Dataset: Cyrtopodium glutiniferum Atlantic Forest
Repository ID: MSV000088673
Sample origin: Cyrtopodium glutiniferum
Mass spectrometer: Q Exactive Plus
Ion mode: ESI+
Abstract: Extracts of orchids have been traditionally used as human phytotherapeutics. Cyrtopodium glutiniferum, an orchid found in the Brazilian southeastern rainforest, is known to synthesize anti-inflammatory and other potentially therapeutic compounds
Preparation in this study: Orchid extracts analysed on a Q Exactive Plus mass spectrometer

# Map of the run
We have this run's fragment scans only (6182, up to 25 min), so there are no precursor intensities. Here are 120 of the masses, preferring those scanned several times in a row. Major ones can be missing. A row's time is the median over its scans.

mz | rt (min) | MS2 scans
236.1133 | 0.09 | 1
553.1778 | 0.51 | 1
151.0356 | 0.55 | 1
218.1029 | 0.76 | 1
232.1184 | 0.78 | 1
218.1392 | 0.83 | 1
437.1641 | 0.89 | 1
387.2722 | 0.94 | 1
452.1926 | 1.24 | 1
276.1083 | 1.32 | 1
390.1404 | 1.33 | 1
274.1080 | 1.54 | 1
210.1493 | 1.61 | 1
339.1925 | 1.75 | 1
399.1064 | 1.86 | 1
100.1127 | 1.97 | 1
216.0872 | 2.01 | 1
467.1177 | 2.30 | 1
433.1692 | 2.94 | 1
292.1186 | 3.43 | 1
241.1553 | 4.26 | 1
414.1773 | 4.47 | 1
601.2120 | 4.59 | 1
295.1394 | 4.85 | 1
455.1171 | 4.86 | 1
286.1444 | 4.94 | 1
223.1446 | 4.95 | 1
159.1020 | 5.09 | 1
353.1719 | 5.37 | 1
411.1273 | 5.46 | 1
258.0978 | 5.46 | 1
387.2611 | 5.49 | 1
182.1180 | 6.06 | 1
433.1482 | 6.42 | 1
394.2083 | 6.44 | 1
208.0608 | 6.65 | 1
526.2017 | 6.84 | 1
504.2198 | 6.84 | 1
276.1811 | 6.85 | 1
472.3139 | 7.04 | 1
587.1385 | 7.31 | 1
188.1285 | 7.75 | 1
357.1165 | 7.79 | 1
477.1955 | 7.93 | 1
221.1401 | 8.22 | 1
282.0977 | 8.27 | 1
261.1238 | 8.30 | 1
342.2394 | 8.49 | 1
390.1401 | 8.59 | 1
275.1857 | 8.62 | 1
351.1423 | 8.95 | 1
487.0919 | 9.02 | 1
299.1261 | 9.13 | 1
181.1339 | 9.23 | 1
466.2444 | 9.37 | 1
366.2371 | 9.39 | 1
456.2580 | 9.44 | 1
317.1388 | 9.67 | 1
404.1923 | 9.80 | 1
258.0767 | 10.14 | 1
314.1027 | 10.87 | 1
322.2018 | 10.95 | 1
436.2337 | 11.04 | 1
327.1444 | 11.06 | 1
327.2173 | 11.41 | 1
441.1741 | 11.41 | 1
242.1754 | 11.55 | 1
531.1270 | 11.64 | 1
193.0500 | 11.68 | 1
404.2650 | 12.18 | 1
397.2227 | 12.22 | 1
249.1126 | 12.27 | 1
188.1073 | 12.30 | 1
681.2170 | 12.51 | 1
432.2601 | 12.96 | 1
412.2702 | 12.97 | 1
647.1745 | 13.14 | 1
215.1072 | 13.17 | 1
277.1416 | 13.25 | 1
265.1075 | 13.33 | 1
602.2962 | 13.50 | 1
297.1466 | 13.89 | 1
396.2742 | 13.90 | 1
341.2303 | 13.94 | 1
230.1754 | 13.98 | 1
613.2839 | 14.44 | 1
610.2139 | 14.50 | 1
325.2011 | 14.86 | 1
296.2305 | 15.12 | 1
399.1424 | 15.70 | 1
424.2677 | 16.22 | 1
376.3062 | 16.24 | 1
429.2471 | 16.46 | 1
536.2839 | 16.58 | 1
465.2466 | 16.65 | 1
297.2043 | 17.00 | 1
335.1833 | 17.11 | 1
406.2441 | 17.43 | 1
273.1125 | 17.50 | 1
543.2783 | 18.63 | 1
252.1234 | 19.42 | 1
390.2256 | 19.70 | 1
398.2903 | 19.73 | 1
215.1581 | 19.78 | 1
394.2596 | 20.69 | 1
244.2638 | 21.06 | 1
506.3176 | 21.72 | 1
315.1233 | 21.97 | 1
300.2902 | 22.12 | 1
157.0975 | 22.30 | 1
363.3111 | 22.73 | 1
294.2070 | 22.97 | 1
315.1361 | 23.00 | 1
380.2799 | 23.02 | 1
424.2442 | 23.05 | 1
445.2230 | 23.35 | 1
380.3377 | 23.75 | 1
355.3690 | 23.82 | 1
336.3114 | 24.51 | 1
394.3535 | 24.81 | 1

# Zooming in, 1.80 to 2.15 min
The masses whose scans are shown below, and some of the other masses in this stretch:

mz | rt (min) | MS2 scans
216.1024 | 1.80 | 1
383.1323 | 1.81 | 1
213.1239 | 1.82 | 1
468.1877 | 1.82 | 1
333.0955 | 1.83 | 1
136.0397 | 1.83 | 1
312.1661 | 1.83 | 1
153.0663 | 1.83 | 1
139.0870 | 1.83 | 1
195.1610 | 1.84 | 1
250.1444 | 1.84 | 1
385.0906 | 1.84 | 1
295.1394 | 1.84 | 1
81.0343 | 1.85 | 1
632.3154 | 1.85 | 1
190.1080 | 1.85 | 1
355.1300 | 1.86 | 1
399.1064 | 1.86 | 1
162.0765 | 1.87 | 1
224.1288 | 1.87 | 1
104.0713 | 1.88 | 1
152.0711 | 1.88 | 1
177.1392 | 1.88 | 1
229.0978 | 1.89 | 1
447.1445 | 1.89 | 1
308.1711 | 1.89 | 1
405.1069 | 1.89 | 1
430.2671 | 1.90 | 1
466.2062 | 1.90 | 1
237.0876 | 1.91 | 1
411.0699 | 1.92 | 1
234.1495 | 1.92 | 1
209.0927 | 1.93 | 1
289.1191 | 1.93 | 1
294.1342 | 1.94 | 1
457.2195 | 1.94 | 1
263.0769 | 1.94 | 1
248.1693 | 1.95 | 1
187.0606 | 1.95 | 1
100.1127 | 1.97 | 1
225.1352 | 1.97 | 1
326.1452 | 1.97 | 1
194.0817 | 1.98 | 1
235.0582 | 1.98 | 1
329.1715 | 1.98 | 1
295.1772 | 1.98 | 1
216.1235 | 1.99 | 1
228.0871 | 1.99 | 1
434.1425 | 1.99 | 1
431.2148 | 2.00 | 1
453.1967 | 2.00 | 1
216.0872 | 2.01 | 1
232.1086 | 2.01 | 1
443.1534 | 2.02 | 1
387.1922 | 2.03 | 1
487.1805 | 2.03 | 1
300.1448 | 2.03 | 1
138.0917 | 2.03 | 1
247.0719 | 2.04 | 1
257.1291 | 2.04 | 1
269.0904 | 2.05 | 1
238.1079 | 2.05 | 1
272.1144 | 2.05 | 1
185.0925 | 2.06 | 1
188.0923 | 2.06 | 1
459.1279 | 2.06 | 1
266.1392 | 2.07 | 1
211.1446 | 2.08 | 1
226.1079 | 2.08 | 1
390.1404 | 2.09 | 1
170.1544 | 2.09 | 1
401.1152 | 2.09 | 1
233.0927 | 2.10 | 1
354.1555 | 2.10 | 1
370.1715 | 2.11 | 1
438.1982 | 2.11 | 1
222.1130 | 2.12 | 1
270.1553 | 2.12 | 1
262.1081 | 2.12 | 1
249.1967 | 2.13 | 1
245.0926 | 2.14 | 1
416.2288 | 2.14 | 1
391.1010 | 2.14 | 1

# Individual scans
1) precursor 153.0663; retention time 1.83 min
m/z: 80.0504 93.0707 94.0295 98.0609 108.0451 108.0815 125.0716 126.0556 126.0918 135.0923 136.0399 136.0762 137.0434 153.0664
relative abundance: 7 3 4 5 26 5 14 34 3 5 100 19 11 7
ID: Likely N1-Methyl-2-pyridone-5-carboxamide, Cn1cc(C(N)=O)ccc1=O (C7H8N2O2, [M+H]+).
Possible structures for C7H8N2O2 [M+H]+ (probability):
- N1-Methyl-2-pyridone-5-carboxamide, Cn1cc(C(N)=O)ccc1=O, p=0.83
- not listed, p=0.17
Peak assignments:
- 80.0504 C5H6N+ loss of C2H3NO2
- 98.0609 C5H8NO+ loss of C2HNO
- 108.0451 C6H6NO+ loss of CH3NO
- 125.0716 C6H9N2O+ loss of CO
- 126.0556 C6H8NO2+ loss of HCN
- 136.0399 C7H6NO2+ loss of NH3
- 153.0664 C7H9N2O2+ (precursor)

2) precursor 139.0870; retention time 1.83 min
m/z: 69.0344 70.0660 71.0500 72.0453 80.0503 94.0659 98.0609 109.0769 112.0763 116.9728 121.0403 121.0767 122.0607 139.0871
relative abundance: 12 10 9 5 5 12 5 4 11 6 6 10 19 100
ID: Ion formula C7H11N2O+; adduct and structure open.
Peak assignments:
- 69.0344 C4H5O+ loss of C3H6N2
- 70.0660 C4H8N+ loss of C3H3NO
- 71.0500 C4H7O+ loss of C3H4N2
- 72.0453 C3H6NO+ loss of C4H5N
- 80.0503 C5H6N+ loss of C2H5NO
- 94.0659 C6H8N+ loss of CH3NO
- 98.0609 C5H8NO+ loss of C2H3N
- 109.0769 C6H9N2+ loss of CH2O
- 112.0763 C6H10NO+ loss of HCN
- 121.0767 C7H9N2+ loss of H2O
- 122.0607 C7H8NO+ loss of NH3
- 139.0871 C7H11N2O+ (precursor)

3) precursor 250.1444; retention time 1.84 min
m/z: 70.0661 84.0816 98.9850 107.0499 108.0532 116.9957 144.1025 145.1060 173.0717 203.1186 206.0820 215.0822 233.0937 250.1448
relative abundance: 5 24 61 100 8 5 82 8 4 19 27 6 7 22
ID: Ion formula C14H20NO3+; adduct and structure open.
Peak assignments:
- 70.0661 C4H8N+ loss of C10H12O3
- 84.0816 C5H10N+ loss of C9H10O3
- 107.0499 C7H7O+ loss of C7H13NO2
- 144.1025 C7H14NO2+ loss of C7H6O
- 206.0820 C11H12NO3+ loss of C3H8
- 250.1448 C14H20NO3+ (precursor)

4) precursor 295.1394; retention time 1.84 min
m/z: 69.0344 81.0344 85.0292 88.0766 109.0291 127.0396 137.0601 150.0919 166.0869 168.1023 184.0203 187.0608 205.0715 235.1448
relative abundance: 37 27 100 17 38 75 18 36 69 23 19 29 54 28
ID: Ion C12H23O8+, likely [M+H]+ of C12H22O8; structure open.
Possible structures for C12H22O8 [M+H]+ (probability):
- CC(=O)OCC1OC(OC(C)C(C)O)C(O)C(O)C1O (in silico), p=0.11
- not listed, p=0.89
Peak assignments:
- 69.0344 C4H5O+
- 81.0344 C5H5O+
- 85.0292 C4H5O2+
- 109.0291 C6H5O2+
- 127.0396 C6H7O3+
- 137.0601 C8H9O2+
- 205.0715 C8H13O6+ loss of C4H10O2

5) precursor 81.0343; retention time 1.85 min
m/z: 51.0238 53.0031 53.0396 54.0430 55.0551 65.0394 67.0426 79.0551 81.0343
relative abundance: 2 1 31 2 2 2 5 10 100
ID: Tentative composition C5H5O+.
Peak assignments:
- 51.0238 C4H3+ loss of CH2O
- 53.0396 C4H5+ loss of CO
- 81.0343 C5H5O+ (precursor)

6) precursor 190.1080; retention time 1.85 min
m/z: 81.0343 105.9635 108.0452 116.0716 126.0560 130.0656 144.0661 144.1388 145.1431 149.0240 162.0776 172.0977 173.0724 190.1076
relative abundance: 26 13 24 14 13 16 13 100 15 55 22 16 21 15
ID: Ion formula C8H16NO4+; adduct and structure open.

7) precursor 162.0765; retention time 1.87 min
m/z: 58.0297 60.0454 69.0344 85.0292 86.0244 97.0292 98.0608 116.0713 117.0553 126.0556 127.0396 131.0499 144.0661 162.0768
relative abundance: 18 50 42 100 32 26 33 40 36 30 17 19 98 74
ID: Ion formula C6H12NO4+; adduct and structure open.
Possible structures (probability):
- 2-amino-3,4,5,6-tetrahydroxyhexanal, NC(C=O)C(O)C(O)C(O)CO as [M+H-H2O]+, p=0.11
- Glucosamine, NC1C(O)OC(CO)C(O)C1O as [M+H-H2O]+, p=0.05
- 3-amino-2,3-dideoxy-scyllo-inosose, NC1CC(=O)C(O)C(O)C1O as [M+H]+, p=0.03
- not listed, p=0.81
Peak assignments:
- 58.0297 C2H4NO+ loss of C4H8O3
- 60.0454 C2H6NO+ loss of C4H6O3
- 69.0344 C4H5O+ loss of C2H7NO3
- 85.0292 C4H5O2+ loss of C2H7NO2
- 86.0244 C3H4NO2+ loss of C3H8O2
- 97.0292 C5H5O2+
- 98.0608 C5H8NO+ loss of CH2O2 + H2O
- 116.0713 C5H10NO2+ loss of CH2O2
- 117.0553 C5H9O3+ loss of CH3NO
- 126.0556 C6H8NO2+ loss of 2 H2O
- 127.0396 C6H7O3+ loss of H2O + NH3
- 144.0661 C6H10NO3+ loss of H2O
- 162.0768 C6H12NO4+ (precursor)

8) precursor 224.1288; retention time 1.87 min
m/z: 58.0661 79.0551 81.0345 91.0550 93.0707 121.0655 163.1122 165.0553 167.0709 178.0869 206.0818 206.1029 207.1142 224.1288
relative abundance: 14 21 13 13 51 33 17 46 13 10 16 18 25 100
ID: Tentative composition C12H18NO3+.
Peak assignments:
- 58.0661 C3H8N+ loss of C9H10O3
- 79.0551 C6H7+ loss of C6H11NO3
- 81.0345 C5H5O+ loss of C7H13NO2
- 91.0550 C7H7+ loss of C5H11NO3
- 93.0707 C7H9+ loss of C5H9NO3
- 121.0655 C8H9O+ loss of C4H9NO2
- 163.1122 C11H15O+ loss of CH3NO2
- 165.0553 C9H9O3+ loss of C3H9N
- 167.0709 C9H11O3+ loss of C3H7N
- 178.0869 C10H12NO2+ loss of C2H6O
- 224.1288 C12H18NO3+ (precursor)

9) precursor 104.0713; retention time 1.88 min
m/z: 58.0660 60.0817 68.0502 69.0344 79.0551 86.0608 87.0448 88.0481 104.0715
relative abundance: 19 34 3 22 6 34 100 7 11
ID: Ion C4H10NO2+, likely [M+H]+ of C4H9NO2; structure open.
Possible structures for C4H9NO2 [M+H]+ (probability):
- gamma-Aminobutyric acid, NCCCC(=O)O, p=0.36
- not listed, p=0.64
Peak assignments:
- 58.0660 C3H8N+ loss of CH2O2
- 60.0817 C3H10N+ loss of CO2
- 69.0344 C4H5O+ loss of H2O + NH3
- 86.0608 C4H8NO+ loss of H2O
- 87.0448 C4H7O2+ loss of NH3
- 104.0715 C4H10NO2+ (precursor)

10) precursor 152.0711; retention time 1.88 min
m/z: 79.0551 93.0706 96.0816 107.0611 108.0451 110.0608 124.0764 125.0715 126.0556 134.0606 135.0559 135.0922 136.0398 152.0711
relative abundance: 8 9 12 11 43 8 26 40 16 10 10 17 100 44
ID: Ion formula C8H10NO2+; adduct and structure open.
Peak assignments:
- 79.0551 C6H7+ loss of C2H3NO2
- 93.0706 C7H9+ loss of CHNO2
- 96.0816 C6H10N+ loss of C2O2
- 108.0451 C6H6NO+ loss of C2H4O
- 110.0608 C6H8NO+ loss of C2H2O
- 124.0764 C7H10NO+ loss of CO
- 126.0556 C6H8NO2+ loss of C2H2
- 134.0606 C8H8NO+ loss of H2O
- 136.0398 C7H6NO2+ loss of CH4
- 152.0711 C8H10NO2+ (precursor)

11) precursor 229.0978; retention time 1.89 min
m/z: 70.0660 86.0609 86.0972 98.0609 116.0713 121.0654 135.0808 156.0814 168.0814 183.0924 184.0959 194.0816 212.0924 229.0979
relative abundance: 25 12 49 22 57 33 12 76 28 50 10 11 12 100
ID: Tentative composition C13H13N2O2+.
Peak assignments:
- 70.0660 C4H8N+ loss of C9H5NO2
- 86.0609 C4H8NO+ loss of C9H5NO
- 98.0609 C5H8NO+ loss of C8H5NO
- 121.0654 C8H9O+ loss of C5H4N2O
- 135.0808 C9H11O+ loss of C4H2N2O
- 156.0814 C11H10N+ loss of C2H3NO2
- 168.0814 C12H10N+ loss of CH3NO2
- 183.0924 C12H11N2+ loss of CH2O2
- 229.0979 C13H13N2O2+ (precursor)

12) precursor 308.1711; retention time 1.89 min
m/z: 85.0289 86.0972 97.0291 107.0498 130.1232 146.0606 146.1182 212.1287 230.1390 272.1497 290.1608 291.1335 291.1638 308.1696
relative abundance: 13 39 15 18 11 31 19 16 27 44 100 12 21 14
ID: Ion C13H26NO7+, likely [M+H]+ of C13H25NO7; structure open.
Peak assignments:
- 85.0289 C4H5O2+
- 86.0972 C5H12N+
- 97.0291 C5H5O2+
- 107.0498 C7H7O+
- 130.1232 C7H16NO+ loss of C6H10O6
- 146.0606 C9H8NO+
- 146.1182 C7H16NO2+ loss of C6H10O5
- 212.1287 C11H18NO3+
- 230.1390 C11H20NO4+ loss of C2H6O3
- 290.1608 C13H24NO6+ loss of H2O
- 308.1696 C13H26NO7+ (precursor)

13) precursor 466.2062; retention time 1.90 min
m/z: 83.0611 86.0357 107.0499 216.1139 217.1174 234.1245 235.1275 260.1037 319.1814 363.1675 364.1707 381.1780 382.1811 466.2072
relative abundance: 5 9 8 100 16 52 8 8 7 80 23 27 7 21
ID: Fragments with one fitting formula: 107.0499 C7H7O+, 83.0611 C4H7N2+.

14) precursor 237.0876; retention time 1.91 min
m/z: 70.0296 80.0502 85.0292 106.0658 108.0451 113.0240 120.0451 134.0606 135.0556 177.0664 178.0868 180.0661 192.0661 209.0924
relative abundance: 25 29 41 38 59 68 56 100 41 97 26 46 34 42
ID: Tentative composition C11H13N2O4+.
Peak assignments:
- 70.0296 C3H4NO+ loss of C8H9NO3
- 80.0502 C5H6N+ loss of C6H7NO4
- 85.0292 C4H5O2+ loss of C7H8N2O2
- 106.0658 C7H8N+ loss of C4H5NO4
- 108.0451 C6H6NO+ loss of C5H7NO3
- 113.0240 C5H5O3+ loss of C6H8N2O
- 120.0451 C7H6NO+ loss of C4H7NO3
- 134.0606 C8H8NO+ loss of C3H5NO3
- 135.0556 C7H7N2O+ loss of C4H6O3
- 177.0664 C9H9N2O2+ loss of C2H4O2
- 178.0868 C10H12NO2+ loss of CHNO2
- 180.0661 C9H10NO3+ loss of C2H3NO
- 192.0661 C10H10NO3+ loss of CH3NO
- 209.0924 C10H13N2O3+ loss of CO

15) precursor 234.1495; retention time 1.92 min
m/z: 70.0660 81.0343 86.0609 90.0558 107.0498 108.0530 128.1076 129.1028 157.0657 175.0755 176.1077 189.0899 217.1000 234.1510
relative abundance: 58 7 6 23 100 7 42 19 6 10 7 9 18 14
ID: Ion formula C14H20NO2+; adduct and structure open.
Peak assignments:
- 70.0660 C4H8N+ loss of C10H12O2
- 81.0343 C5H5O+ loss of C9H15NO
- 86.0609 C4H8NO+ loss of C10H12O
- 90.0558 C3H8NO2+ loss of C11H12
- 107.0498 C7H7O+ loss of C7H13NO
- 128.1076 C7H14NO+ loss of C7H6O
- 157.0657 C11H9O+
- 175.0755 C11H11O2+ loss of C3H9N
- 176.1077 C11H14NO+ loss of C3H6O
- 234.1510 C14H20NO2+ (precursor)

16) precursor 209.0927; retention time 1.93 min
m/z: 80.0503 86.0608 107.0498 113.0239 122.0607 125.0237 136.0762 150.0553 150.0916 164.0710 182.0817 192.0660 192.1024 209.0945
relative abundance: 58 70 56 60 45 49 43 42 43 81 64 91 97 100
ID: Tentative composition C10H13N2O3+. This ion alone may not settle the call.
Peak assignments:
- 80.0503 C5H6N+ loss of C5H7NO3
- 86.0608 C4H8NO+ loss of C6H5NO2
- 107.0498 C7H7O+ loss of C3H6N2O2
- 113.0239 C5H5O3+ loss of C5H8N2
- 122.0607 C7H8NO+ loss of C3H5NO2
- 125.0237 C6H5O3+ loss of C4H8N2
- 136.0762 C8H10NO+ loss of C2H3NO2
- 150.0553 C8H8NO2+ loss of C2H5NO
- 150.0916 C9H12NO+ loss of CHNO2
- 164.0710 C9H10NO2+ loss of CH3NO
- 182.0817 C9H12NO3+ loss of HCN
- 192.0660 C10H10NO3+ loss of NH3
- 209.0945 C10H13N2O3+ (precursor)

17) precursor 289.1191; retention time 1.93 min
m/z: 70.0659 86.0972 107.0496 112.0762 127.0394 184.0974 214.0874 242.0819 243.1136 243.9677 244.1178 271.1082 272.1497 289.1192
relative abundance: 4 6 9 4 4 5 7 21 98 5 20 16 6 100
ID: Ion C15H17N2O4+, likely [M+H]+ of C15H16N2O4; structure open.
Peak assignments:
- 70.0659 C4H8N+
- 86.0972 C5H12N+
- 107.0496 C7H7O+ loss of C8H10N2O3
- 112.0762 C6H10NO+ loss of C9H7NO3
- 127.0394 C6H7O3+ loss of C9H10N2O
- 184.0974 C9H14NO3+ loss of C6H3NO
- 214.0874 C13H12NO2+ loss of C2H5NO2
- 242.0819 C14H12NO3+ loss of CH5NO
- 243.1136 C14H15N2O2+ loss of CH2O2
- 271.1082 C15H15N2O3+ loss of H2O
- 289.1192 C15H17N2O4+ (precursor)

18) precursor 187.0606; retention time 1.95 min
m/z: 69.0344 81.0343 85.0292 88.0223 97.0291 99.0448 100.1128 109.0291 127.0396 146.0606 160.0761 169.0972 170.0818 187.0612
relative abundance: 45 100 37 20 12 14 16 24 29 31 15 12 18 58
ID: Ion formula C8H11O5+; adduct and structure open.
Possible structures for C8H12O6 [M+H-H2O]+ (probability):
- CC(=O)OC1C(O)C2COC(O2)C1O, p=0.13
- CC(=O)OC1C2OCC(O2)C(O)C1O, p=0.12
- not listed, p=0.75
Peak assignments:
- 69.0344 C4H5O+ loss of C4H6O4
- 81.0343 C5H5O+ loss of C3H6O4
- 85.0292 C4H5O2+ loss of C4H6O3
- 97.0291 C5H5O2+ loss of C3H6O3
- 99.0448 C5H7O2+ loss of C3H4O3
- 109.0291 C6H5O2+ loss of C2H6O3
- 127.0396 C6H7O3+ loss of C2H4O2
- 187.0612 C8H11O5+ (precursor)

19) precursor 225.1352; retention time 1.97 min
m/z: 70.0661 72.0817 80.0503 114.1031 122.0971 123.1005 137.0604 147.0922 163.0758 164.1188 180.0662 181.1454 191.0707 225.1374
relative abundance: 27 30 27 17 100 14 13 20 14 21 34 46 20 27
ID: Tentative composition C10H17N4O2+. The call may need more than this one scan.
Peak assignments:
- 70.0661 C4H8N+ loss of C6H9N3O2
- 72.0817 C4H10N+ loss of C6H7N3O2
- 80.0503 C5H6N+ loss of C5H11N3O2
- 114.1031 C5H12N3+ loss of C5H5NO2
- 122.0971 C8H12N+ loss of C2H5N3O2
- 137.0604 C8H9O2+ loss of C2H8N4
- 147.0922 C9H11N2+ loss of CH6N2O2
- 164.1188 C9H14N3+ loss of CH3NO2
- 181.1454 C9H17N4+ loss of CO2
- 225.1374 C10H17N4O2+ (precursor)

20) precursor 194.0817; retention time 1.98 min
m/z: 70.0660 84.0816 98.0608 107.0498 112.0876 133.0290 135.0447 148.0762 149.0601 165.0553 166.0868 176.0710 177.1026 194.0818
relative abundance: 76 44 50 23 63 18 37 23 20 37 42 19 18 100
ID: Ion formula C10H12NO3+; adduct and structure open.
Peak assignments:
- 70.0660 C4H8N+ loss of C6H4O3
- 98.0608 C5H8NO+ loss of C5H4O2
- 107.0498 C7H7O+ loss of C3H5NO2
- 133.0290 C8H5O2+ loss of C2H7NO
- 135.0447 C8H7O2+ loss of C2H5NO
- 148.0762 C9H10NO+ loss of CH2O2
- 149.0601 C9H9O2+ loss of CH3NO
- 165.0553 C9H9O3+ loss of CH3N
- 166.0868 C9H12NO2+ loss of CO
- 176.0710 C10H10NO2+ loss of H2O
- 194.0818 C10H12NO3+ (precursor)

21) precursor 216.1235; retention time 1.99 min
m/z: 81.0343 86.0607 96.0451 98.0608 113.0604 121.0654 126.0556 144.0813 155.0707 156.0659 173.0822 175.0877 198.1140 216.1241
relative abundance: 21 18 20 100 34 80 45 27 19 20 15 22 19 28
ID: Ion formula C10H18NO4+; adduct and structure open.
Peak assignments:
- 81.0343 C5H5O+ loss of C5H13NO3
- 86.0607 C4H8NO+ loss of C6H10O3
- 96.0451 C5H6NO+ loss of C5H12O3
- 98.0608 C5H8NO+ loss of C5H10O3
- 113.0604 C6H9O2+ loss of C4H9NO2
- 121.0654 C8H9O+
- 126.0556 C6H8NO2+ loss of C4H10O2
- 144.0813 C10H10N+
- 155.0707 C8H11O3+ loss of C2H7NO
- 156.0659 C7H10NO3+ loss of C3H8O
- 173.0822 C8H13O4+ loss of C2H5N
- 198.1140 C10H16NO3+ loss of H2O
- 216.1241 C10H18NO4+ (precursor)

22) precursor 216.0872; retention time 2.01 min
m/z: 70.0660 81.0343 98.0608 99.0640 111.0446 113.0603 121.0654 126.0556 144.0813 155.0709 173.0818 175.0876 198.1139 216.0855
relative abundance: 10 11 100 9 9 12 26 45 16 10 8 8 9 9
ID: Ion formula C9H14NO5+; adduct and structure open.
Peak assignments:
- 70.0660 C4H8N+ loss of C5H6O5
- 81.0343 C5H5O+ loss of C4H9NO4
- 98.0608 C5H8NO+ loss of C4H6O4
- 111.0446 C6H7O2+ loss of C3H7NO3
- 113.0603 C6H9O2+ loss of C3H5NO3
- 121.0654 C8H9O+ loss of CH5NO4
- 126.0556 C6H8NO2+ loss of C3H6O3
- 155.0709 C8H11O3+ loss of CH3NO2
- 173.0818 C8H13O4+ loss of HNCO
- 216.0855 C9H14NO5+ (precursor)

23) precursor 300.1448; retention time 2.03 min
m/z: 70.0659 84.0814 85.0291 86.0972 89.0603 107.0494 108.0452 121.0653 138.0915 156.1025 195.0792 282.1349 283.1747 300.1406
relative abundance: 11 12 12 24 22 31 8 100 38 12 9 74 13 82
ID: Precursor loses H2O to 282.1349, C6H10O5 to 138.0915. Fragments with one fitting formula: 156.1025 C8H14NO2+, 121.0653 C8H9O+, 108.0452 C6H6NO+, 107.0494 C7H7O+, 89.0603 C4H9O2+, 86.0972 C5H12N+, 85.0291 C4H5O2+, 84.0814 C5H10N+, 70.0659 C4H8N+.

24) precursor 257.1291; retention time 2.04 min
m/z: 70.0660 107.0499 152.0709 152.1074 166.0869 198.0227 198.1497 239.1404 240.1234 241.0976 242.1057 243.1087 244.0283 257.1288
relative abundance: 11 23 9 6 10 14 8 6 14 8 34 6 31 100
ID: Ion formula C15H17N2O2+; adduct and structure open.
Peak assignments:
- 70.0660 C4H8N+ loss of C11H9NO2
- 107.0499 C7H7O+ loss of C8H10N2O
- 152.0709 C8H10NO2+ loss of C7H7N
- 152.1074 C9H14NO+ loss of C6H3NO
- 166.0869 C9H12NO2+ loss of C6H5N
- 241.0976 C14H13N2O2+ loss of CH4
- 242.1057 C14H14N2O2+•
- 257.1288 C15H17N2O2+ (precursor)

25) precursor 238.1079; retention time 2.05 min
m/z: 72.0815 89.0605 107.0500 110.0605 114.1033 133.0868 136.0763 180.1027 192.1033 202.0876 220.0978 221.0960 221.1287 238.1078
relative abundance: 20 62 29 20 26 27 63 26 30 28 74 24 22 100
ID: Ion C12H16NO4+, likely [M+H]+ of C12H15NO4; structure open.
Possible structures for C12H15NO4 [M+H]+ (probability):
- CC1OC(=O)Cn2c(C=O)ccc2C(O)C1C, p=0.07
- CC1OC(=O)C(n2c(C=O)ccc2CO)C1C, p=0.06
- 4-[(2-hydroxy-2-phenylacetyl)amino]butanoic acid, O=C(O)CCCNC(=O)C(O)c1ccccc1, p=0.05
- not listed, p=0.82
Peak assignments:
- 72.0815 C4H10N+ loss of C8H6O4
- 89.0605 C4H9O2+ loss of C8H7NO2
- 107.0500 C7H7O+ loss of C5H9NO3
- 110.0605 C6H8NO+ loss of C6H8O3
- 133.0868 C6H13O3+ loss of C6H3NO
- 136.0763 C8H10NO+ loss of C4H6O3
- 180.1027 C10H14NO2+ loss of C2H2O2
- 192.1033 C11H14NO2+ loss of CH2O2
- 202.0876 C12H12NO2+ loss of 2 H2O
- 220.0978 C12H14NO3+ loss of H2O
- 238.1078 C12H16NO4+ (precursor)

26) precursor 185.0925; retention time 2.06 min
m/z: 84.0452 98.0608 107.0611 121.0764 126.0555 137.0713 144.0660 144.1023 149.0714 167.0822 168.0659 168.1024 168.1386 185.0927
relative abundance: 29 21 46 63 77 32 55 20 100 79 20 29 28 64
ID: Ion formula C8H13N2O3+; adduct and structure open.
Peak assignments:
- 84.0452 C4H6NO+ loss of C4H7NO2
- 98.0608 C5H8NO+ loss of C3H5NO2
- 107.0611 C6H7N2+ loss of C2H6O3
- 121.0764 C7H9N2+ loss of CH2O2 + H2O
- 126.0555 C6H8NO2+ loss of C2H5NO
- 137.0713 C7H9N2O+ loss of CH4O2
- 144.0660 C6H10NO3+ loss of C2H3N
- 149.0714 C8H9N2O+ loss of 2 H2O
- 167.0822 C8H11N2O2+ loss of H2O
- 168.0659 C8H10NO3+ loss of NH3
- 185.0927 C8H13N2O3+ (precursor)

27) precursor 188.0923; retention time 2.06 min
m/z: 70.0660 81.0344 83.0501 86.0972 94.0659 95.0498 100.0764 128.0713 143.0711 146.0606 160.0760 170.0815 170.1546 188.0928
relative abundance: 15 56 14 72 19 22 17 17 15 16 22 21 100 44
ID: Ion formula C8H14NO4+; adduct and structure open.
Peak assignments:
- 70.0660 C4H8N+ loss of C4H6O4
- 81.0344 C5H5O+ loss of C3H9NO3
- 83.0501 C5H7O+ loss of C3H7NO3
- 86.0972 C5H12N+ loss of C3H2O4
- 94.0659 C6H8N+ loss of C2H6O4
- 95.0498 C6H7O+ loss of C2H7NO3
- 100.0764 C5H10NO+ loss of C3H4O3
- 128.0713 C6H10NO2+ loss of C2H4O2
- 143.0711 C7H11O3+ loss of CH3NO
- 170.0815 C8H12NO3+ loss of H2O
- 188.0928 C8H14NO4+ (precursor)

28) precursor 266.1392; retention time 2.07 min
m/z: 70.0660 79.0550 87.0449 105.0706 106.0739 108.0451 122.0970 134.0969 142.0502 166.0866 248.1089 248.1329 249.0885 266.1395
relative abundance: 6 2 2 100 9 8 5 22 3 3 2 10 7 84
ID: Ion formula C14H20NO4+; adduct and structure open.
Peak assignments:
- 70.0660 C4H8N+ loss of C10H12O4
- 105.0706 C8H9+ loss of C6H11NO4
- 108.0451 C6H6NO+ loss of C8H14O3
- 122.0970 C8H12N+ loss of C6H8O4
- 134.0969 C9H12N+ loss of C5H8O4
- 266.1395 C14H20NO4+ (precursor)

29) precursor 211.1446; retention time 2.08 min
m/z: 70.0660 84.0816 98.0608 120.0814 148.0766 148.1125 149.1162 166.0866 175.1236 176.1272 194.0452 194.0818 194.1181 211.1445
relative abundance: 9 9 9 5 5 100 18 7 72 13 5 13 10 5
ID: Ion formula C11H19N2O2+; adduct and structure open.
Peak assignments:
- 70.0660 C4H8N+ loss of C7H11NO2
- 84.0816 C5H10N+ loss of C6H9NO2
- 98.0608 C5H8NO+ loss of C6H11NO
- 120.0814 C8H10N+ loss of C3H9NO2
- 148.0766 C9H10NO+
- 148.1125 C10H14N+ loss of CH5NO2
- 166.0866 C9H12NO2+ loss of C2H7N
- 175.1236 C11H15N2+ loss of 2 H2O
- 194.1181 C11H16NO2+ loss of NH3
- 211.1445 C11H19N2O2+ (precursor)

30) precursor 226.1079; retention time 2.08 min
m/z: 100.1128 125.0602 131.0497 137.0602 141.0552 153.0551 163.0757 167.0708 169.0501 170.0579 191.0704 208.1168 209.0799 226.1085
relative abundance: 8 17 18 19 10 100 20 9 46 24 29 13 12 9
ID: Ion formula C11H16NO4+; adduct and structure open.
Peak assignments:
- 125.0602 C7H9O2+ loss of C4H7NO2
- 131.0497 C9H7O+
- 137.0602 C8H9O2+ loss of C3H7NO2
- 141.0552 C7H9O3+ loss of C4H7NO
- 153.0551 C8H9O3+ loss of C3H7NO
- 163.0757 C10H11O2+ loss of CH5NO2
- 167.0708 C9H11O3+ loss of C2H5NO
- 169.0501 C8H9O4+ loss of C3H7N
- 170.0579 C8H10O4+•
- 191.0704 C11H11O3+ loss of H2O + NH3
- 226.1085 C11H16NO4+ (precursor)

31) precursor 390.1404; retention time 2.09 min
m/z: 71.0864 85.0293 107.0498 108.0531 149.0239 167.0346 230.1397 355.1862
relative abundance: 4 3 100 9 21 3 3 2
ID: Ion C16H24NO10+, likely [M+NH4]+ of C16H20O10; structure open.
Possible structures for C16H20O10 [M+NH4]+ (probability):
- O=C(O)CC(=O)OCC1OC(Oc2ccccc2CO)C(O)C(O)C1O (in silico), p=0.14
- not listed, p=0.86
Peak assignments:
- 107.0498 C7H7O+
- 149.0239 C8H5O3+

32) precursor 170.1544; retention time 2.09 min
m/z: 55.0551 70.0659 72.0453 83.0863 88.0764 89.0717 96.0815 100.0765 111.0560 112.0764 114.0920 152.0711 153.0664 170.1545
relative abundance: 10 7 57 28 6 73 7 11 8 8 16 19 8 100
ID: Ion C10H20NO+, likely [M+H]+ of C10H19NO; structure open.
Peak assignments:
- 55.0551 C4H7+ loss of C6H13NO
- 70.0659 C4H8N+ loss of C6H12O
- 72.0453 C3H6NO+ loss of C7H14
- 83.0863 C6H11+ loss of C4H9NO
- 88.0764 C4H10NO+ loss of C6H10
- 96.0815 C6H10N+ loss of C4H10O
- 100.0765 C5H10NO+ loss of C5H10
- 112.0764 C6H10NO+ loss of C4H10
- 114.0920 C6H12NO+ loss of C4H8
- 170.1545 C10H20NO+ (precursor)

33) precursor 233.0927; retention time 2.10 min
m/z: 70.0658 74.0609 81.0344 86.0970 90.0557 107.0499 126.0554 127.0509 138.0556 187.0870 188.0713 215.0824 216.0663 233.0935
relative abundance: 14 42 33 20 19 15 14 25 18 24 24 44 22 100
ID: Ion formula C12H13N2O3+; adduct and structure open.
Peak assignments:
- 70.0658 C4H8N+ loss of C8H5NO3
- 74.0609 C3H8NO+ loss of C9H5NO2
- 81.0344 C5H5O+ loss of C7H8N2O2
- 90.0557 C3H8NO2+ loss of C9H5NO
- 107.0499 C7H7O+ loss of C5H6N2O2
- 126.0554 C6H8NO2+ loss of C6H5NO
- 127.0509 C5H7N2O2+ loss of C7H6O
- 138.0556 C7H8NO2+ loss of C5H5NO
- 187.0870 C11H11N2O+ loss of CH2O2
- 188.0713 C11H10NO2+ loss of CH3NO
- 215.0824 C12H11N2O2+ loss of H2O
- 216.0663 C12H10NO3+ loss of NH3
- 233.0935 C12H13N2O3+ (precursor)

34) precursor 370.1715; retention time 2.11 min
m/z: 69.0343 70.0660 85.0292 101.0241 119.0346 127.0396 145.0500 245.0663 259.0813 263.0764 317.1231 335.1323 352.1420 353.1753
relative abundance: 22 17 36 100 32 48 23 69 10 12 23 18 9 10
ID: Ion C14H28NO10+, likely [M+NH4]+ of C14H24O10; structure open.
Peak assignments:
- 69.0343 C4H5O+
- 85.0292 C4H5O2+
- 101.0241 C4H5O3+
- 119.0346 C4H7O4+
- 127.0396 C6H7O3+
- 145.0500 C6H9O4+

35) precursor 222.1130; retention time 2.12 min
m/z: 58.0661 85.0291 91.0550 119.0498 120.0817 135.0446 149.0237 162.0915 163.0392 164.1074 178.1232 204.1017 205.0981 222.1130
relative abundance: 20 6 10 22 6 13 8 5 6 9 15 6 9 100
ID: Ion formula C12H16NO3+; adduct and structure open.
Peak assignments:
- 58.0661 C3H8N+ loss of C9H8O3
- 85.0291 C4H5O2+ loss of C8H11NO
- 91.0550 C7H7+ loss of C5H9NO3
- 119.0498 C8H7O+ loss of C4H9NO2
- 120.0817 C8H10N+ loss of C4H6O3
- 135.0446 C8H7O2+ loss of C4H9NO
- 149.0237 C8H5O3+ loss of C4H11N
- 162.0915 C10H12NO+ loss of C2H4O2
- 163.0392 C9H7O3+ loss of C3H9N
- 164.1074 C10H14NO+ loss of C2H2O2
- 178.1232 C11H16NO+ loss of CO2
- 222.1130 C12H16NO3+ (precursor)

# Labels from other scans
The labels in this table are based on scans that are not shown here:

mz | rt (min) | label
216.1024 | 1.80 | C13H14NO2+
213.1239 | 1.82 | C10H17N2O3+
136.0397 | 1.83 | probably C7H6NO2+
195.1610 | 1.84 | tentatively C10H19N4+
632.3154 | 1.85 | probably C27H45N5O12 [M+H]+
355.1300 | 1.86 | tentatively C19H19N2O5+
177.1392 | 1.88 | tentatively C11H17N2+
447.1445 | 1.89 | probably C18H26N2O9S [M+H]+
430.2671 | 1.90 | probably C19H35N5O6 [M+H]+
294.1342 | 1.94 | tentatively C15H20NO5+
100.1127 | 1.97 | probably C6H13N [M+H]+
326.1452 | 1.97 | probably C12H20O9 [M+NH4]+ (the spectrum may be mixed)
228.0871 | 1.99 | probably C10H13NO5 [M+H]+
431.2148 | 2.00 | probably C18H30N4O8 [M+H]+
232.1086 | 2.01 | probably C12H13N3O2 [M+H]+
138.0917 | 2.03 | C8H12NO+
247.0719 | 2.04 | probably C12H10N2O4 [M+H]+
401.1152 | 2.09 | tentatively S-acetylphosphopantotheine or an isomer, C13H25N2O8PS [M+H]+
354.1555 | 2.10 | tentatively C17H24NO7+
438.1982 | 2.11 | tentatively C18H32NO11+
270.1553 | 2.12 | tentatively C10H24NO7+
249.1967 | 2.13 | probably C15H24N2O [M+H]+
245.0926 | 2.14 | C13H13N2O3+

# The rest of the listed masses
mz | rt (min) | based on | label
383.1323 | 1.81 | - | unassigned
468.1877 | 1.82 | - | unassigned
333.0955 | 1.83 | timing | probably [M+K]+ of the molecule that gives 295.1394 (C12H22O8)
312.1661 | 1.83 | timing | probably [M+NH4]+ of the molecule that gives 295.1394 (C12H22O8)
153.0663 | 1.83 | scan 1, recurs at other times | likely N1-Methyl-2-pyridone-5-carboxamide, C7H8N2O2 [M+H]+ (perhaps background, or a peak's tail)
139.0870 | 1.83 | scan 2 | C7H11N2O+
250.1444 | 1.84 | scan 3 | C14H20NO3+
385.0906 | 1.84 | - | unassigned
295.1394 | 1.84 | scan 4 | probably C12H22O8 [M+H]+
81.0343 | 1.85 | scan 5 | tentatively C5H5O+
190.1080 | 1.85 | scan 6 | probably C8H16NO4+
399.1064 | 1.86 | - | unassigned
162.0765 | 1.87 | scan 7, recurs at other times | C6H12NO4+ (perhaps background, or a peak's tail)
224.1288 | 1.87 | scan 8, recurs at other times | tentatively C12H18NO3+ (perhaps background, or a peak's tail)
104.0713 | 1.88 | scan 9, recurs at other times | probably C4H9NO2 [M+H]+ (perhaps background, or a peak's tail)
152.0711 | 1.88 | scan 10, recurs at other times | C8H10NO2+ (perhaps background, or a peak's tail)
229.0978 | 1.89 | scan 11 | tentatively C13H13N2O2+
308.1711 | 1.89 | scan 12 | probably C13H25NO7 [M+H]+
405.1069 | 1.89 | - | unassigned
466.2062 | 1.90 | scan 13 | unassigned
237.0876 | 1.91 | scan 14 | tentatively C11H13N2O4+
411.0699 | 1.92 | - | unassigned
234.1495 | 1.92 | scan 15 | C14H20NO2+
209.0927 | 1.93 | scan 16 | tentatively C10H13N2O3+
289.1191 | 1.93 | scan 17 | probably C15H16N2O4 [M+H]+
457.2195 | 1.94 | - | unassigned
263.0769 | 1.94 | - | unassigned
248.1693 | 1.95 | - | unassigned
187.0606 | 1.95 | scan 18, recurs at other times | C8H11O5+ (perhaps background, or a peak's tail)
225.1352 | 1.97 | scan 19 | tentatively C10H17N4O2+
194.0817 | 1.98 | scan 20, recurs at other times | C10H12NO3+ (perhaps background, or a peak's tail)
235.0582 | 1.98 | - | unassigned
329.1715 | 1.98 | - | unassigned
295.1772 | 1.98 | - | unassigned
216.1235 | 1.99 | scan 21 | C10H18NO4+
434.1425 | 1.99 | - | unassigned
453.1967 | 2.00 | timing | probably [M+Na]+ of the molecule that gives 431.2148 (C18H30N4O8)
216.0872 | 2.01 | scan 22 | C9H14NO5+
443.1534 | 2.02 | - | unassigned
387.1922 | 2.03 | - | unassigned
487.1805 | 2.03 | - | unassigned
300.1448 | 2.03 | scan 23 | unassigned
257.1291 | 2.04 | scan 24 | C15H17N2O2+
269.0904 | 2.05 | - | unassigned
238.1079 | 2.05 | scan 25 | probably C12H15NO4 [M+H]+
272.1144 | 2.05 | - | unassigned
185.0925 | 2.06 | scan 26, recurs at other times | C8H13N2O3+ (perhaps background, or a peak's tail)
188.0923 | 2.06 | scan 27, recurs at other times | C8H14NO4+ (perhaps background, or a peak's tail)
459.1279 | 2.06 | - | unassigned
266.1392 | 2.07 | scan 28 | C14H20NO4+
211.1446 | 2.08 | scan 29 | C11H19N2O2+
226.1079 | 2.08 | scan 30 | C11H16NO4+
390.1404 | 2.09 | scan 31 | probably C16H20O10 [M+NH4]+
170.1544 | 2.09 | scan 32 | probably C10H19NO [M+H]+
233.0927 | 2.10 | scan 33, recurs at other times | C12H13N2O3+ (perhaps background, or a peak's tail)
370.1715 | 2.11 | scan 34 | probably C14H24O10 [M+NH4]+
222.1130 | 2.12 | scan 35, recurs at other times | C12H16NO3+ (perhaps background, or a peak's tail)
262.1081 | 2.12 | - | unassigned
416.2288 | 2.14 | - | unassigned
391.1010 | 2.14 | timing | probably [M+K]+ of the molecule that gives 370.1715 (C14H24O10)

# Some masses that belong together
- At 1.84 min, 3 masses probably come from one molecule, C12H22O8: 295.1394 [M+H]+, 312.1661 [M+NH4]+ and 333.0955 [M+K]+.
- At 2.00 min, 2 masses probably come from one molecule, C18H30N4O8: 431.2148 [M+H]+ and 453.1967 [M+Na]+.
- At 2.11 min, 2 masses probably come from one molecule, C14H24O10: 370.1715 [M+NH4]+ and 391.1010 [M+K]+.